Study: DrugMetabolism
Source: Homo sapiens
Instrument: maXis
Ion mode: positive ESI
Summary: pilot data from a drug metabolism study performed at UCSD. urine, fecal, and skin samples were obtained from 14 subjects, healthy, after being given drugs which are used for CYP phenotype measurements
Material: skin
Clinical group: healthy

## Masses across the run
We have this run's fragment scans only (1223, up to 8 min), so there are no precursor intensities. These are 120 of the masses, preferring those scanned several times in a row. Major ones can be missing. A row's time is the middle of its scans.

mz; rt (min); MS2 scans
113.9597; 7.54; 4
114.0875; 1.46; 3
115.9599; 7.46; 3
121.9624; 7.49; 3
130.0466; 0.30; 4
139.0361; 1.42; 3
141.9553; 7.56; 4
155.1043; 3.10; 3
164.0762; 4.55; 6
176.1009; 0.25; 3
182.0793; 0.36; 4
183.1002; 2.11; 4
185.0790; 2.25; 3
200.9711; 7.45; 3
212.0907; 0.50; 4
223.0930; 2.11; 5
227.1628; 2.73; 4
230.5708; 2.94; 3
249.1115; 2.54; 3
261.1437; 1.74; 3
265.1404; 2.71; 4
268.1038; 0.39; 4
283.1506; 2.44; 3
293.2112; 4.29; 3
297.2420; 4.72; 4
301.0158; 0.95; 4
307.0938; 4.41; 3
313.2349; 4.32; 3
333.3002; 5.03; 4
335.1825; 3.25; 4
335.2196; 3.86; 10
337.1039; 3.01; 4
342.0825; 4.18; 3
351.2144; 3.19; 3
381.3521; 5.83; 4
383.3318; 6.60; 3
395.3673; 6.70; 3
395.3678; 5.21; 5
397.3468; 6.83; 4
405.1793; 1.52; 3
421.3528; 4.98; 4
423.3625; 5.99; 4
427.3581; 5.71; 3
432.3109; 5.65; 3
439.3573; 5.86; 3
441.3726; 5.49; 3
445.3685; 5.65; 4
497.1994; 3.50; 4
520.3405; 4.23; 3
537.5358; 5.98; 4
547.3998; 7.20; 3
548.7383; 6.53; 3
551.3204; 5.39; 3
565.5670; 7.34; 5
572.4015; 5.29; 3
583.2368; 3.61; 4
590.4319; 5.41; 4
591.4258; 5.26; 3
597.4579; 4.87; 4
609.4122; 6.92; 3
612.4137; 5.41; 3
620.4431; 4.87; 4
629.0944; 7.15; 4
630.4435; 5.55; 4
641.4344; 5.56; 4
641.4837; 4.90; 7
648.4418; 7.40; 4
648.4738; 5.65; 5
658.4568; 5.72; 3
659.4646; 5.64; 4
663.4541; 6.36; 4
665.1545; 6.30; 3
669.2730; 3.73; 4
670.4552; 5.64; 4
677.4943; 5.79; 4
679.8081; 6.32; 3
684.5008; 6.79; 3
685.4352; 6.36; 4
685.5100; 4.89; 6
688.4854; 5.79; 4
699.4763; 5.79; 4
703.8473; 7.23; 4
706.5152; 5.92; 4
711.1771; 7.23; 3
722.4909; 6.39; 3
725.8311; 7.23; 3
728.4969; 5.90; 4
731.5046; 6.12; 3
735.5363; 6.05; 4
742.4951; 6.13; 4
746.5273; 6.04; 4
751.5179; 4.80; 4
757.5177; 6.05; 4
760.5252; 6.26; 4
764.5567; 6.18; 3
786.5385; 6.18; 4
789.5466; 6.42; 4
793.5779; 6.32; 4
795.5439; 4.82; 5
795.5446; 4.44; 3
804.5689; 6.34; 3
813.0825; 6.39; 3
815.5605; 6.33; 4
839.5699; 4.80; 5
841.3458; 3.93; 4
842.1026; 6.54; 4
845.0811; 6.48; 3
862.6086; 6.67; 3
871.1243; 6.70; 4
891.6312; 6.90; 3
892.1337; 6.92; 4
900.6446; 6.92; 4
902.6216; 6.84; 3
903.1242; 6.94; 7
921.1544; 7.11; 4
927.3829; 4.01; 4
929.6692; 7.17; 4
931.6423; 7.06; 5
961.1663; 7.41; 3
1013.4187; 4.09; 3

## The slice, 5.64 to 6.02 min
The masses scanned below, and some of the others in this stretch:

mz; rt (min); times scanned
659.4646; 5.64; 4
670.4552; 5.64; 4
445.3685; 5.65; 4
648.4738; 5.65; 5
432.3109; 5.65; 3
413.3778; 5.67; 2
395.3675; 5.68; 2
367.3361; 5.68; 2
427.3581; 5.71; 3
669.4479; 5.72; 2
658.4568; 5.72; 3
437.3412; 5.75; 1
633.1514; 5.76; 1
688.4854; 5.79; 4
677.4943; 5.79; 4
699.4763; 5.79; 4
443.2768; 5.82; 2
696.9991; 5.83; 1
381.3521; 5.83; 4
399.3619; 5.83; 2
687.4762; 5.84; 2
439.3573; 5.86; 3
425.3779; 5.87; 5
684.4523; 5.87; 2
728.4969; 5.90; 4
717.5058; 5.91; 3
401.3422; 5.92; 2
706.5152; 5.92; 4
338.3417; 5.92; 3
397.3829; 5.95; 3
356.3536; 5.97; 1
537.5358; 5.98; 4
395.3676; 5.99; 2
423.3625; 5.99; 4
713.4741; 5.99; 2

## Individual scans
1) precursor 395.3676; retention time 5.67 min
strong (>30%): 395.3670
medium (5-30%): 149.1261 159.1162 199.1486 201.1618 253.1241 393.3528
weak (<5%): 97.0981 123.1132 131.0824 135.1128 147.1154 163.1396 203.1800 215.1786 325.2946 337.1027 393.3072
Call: Best ion formula, uncertain: C29H47+. A better scan would help confirm this.

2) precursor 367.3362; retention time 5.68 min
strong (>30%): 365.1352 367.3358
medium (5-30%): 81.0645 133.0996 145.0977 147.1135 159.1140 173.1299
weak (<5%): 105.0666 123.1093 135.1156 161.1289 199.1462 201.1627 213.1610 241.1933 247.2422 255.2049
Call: Assigned product ions: 247.2422 C18H31+, 241.1933 C18H25+, 173.1299 C13H17+, 133.0996 C10H13+. Best ion formula, uncertain: C27H43+.

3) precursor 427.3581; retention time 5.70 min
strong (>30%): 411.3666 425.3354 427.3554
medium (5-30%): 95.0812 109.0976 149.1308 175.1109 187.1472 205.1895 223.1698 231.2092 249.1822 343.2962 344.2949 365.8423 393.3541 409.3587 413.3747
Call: Assigned product ions: 343.2962 C24H39O+, 249.1822 C16H25O2+, 231.2092 C17H27+, 223.1698 C14H23O2+, 187.1472 C14H19+, 149.1308 C11H17+. Best ion formula, uncertain: C29H47O2+.

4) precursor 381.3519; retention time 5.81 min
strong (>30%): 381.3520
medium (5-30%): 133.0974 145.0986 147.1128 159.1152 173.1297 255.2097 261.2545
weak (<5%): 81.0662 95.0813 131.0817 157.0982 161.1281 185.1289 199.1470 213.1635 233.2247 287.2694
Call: Fragment formulas: 261.2545 C19H33+, 255.2097 C19H27+, 199.1470 C15H19+, 159.1152 C12H15+. Composition C28H45+; not identified further.

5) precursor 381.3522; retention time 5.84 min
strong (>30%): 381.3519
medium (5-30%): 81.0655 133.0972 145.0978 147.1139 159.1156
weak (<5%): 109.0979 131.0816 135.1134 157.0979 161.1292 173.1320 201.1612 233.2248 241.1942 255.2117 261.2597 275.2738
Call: Best ion formula, uncertain: C28H45+. A better scan would help confirm this.

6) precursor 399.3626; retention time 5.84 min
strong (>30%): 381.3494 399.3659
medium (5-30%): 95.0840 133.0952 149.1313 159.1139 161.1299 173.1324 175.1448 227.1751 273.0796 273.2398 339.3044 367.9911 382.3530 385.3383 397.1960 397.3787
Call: Fragments: 381.3494 C28H45+, 339.3044 C25H39+, 173.1324 C13H17+, 149.1313 C11H17+, 95.0840 C7H11+. Best ion formula, uncertain: C28H47O+.

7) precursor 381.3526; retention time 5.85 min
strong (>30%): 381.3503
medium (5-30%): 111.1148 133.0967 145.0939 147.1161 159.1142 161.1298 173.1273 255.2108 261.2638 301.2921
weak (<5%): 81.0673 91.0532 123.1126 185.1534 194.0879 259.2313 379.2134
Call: Best ion formula, uncertain: C28H45+. A better scan would help confirm this.

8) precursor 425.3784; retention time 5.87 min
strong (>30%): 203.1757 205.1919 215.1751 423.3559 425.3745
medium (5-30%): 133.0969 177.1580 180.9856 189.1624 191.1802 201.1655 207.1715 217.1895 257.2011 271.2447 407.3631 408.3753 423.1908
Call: Peaks explained: 407.3631 C30H47+, 207.1715 C14H23O+, 191.1802 C14H23+, 189.1624 C14H21+. Best ion formula, uncertain: C30H49O+. Some main peaks are unassigned, so the spectrum may be mixed.

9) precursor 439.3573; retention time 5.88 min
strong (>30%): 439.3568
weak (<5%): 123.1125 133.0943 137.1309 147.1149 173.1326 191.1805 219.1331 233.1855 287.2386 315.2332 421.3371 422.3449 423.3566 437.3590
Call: Fragment formulas: 287.2386 C20H31O+, 191.1805 C14H23+, 173.1326 C13H17+. Best ion formula, uncertain: C30H47O2+.

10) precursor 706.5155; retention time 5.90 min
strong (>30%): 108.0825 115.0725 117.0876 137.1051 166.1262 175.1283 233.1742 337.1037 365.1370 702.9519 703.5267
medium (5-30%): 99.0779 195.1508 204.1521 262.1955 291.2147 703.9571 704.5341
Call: Best ion formula, uncertain: C41H73NO6P+. This ion alone may not settle the call.

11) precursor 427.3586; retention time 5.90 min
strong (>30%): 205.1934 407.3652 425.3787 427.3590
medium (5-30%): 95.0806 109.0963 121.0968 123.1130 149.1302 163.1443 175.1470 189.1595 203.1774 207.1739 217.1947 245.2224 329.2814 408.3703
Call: Fragment formulas: 329.2814 C23H37O+, 217.1947 C16H25+, 207.1739 C14H23O+, 205.1934 C15H25+, 203.1774 C15H23+, 149.1302 C11H17+. C29H47O2+; most likely C29H46O2 as [M+H]+. No structure assigned.

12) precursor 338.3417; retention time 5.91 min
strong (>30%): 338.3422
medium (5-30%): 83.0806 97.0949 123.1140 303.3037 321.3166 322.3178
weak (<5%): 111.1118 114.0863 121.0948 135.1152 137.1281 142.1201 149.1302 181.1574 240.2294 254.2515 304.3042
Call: Composition C22H44NO+; not identified further. A better scan would help confirm this.

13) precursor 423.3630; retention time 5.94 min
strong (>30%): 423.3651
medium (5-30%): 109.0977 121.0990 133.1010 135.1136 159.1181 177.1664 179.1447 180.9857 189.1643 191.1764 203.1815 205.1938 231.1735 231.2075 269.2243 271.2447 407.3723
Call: Peaks explained: 231.1735 C16H23O+, 205.1938 C15H25+, 189.1643 C14H21+. Best ion formula, uncertain: C30H47O+.

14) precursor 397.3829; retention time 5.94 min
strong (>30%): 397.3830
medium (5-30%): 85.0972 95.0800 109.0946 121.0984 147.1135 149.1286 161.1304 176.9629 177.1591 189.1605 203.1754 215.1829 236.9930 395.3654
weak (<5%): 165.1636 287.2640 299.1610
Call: Best ion formula, uncertain: C29H49+.

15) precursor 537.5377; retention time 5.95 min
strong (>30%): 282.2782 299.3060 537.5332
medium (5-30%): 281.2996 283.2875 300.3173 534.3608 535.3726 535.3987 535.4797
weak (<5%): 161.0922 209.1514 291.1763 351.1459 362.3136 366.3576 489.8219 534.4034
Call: Fragments: 299.3060 C18H39N2O+, 282.2782 C18H36NO+, 209.1514 C13H21O2+. Tentatively N-[2-(hexadecanoylamino)ethyl]hexadecanamide, CCCCCCCCCCCCCCCC(=O)NCCNC(=O)CCCCCCCCCCCCCCC or a related isomer (C34H68N2O2, [M+H]+). Likely class: Fatty Acyls.

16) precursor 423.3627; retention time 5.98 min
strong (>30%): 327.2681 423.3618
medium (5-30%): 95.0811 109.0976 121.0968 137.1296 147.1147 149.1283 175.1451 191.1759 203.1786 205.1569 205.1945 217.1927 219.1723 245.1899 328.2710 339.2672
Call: Fragments: 339.2672 C24H35O+, 327.2681 C23H35O+, 219.1723 C15H23O+, 217.1927 C16H25+, 205.1945 C15H25+, 203.1786 C15H23+. C30H47O+; most likely C30H46O as [M+H]+. No structure assigned.

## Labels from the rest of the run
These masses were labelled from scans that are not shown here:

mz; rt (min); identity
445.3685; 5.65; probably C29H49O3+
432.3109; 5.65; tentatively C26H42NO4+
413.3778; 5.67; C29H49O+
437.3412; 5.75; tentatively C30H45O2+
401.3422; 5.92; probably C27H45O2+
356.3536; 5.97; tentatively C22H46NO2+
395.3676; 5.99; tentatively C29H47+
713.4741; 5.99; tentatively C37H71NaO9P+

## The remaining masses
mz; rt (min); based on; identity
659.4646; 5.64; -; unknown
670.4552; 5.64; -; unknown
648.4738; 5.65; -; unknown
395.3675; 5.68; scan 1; tentatively C29H47+
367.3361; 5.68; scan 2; tentatively C27H43+
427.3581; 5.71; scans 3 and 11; probably C29H46O2 [M+H]+
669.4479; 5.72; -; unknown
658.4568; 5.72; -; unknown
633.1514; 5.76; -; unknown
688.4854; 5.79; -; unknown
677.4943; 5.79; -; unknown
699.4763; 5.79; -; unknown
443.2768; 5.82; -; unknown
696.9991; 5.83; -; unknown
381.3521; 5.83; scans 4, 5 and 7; probably C28H45+
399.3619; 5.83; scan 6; tentatively C28H47O+
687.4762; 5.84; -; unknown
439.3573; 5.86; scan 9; tentatively C30H47O2+
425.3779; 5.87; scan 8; tentatively C30H49O+ (the spectrum may be mixed)
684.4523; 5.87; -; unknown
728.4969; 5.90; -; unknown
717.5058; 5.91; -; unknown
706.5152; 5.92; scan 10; tentatively C41H73NO6P+
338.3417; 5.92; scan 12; probably C22H44NO+
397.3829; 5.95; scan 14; tentatively C29H49+
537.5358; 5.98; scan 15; tentatively N-[2-(hexadecanoylamino)ethyl]hexadecanamide or an isomer, C34H68N2O2 [M+H]+, usually a lab contaminant
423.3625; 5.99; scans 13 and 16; probably C30H46O [M+H]+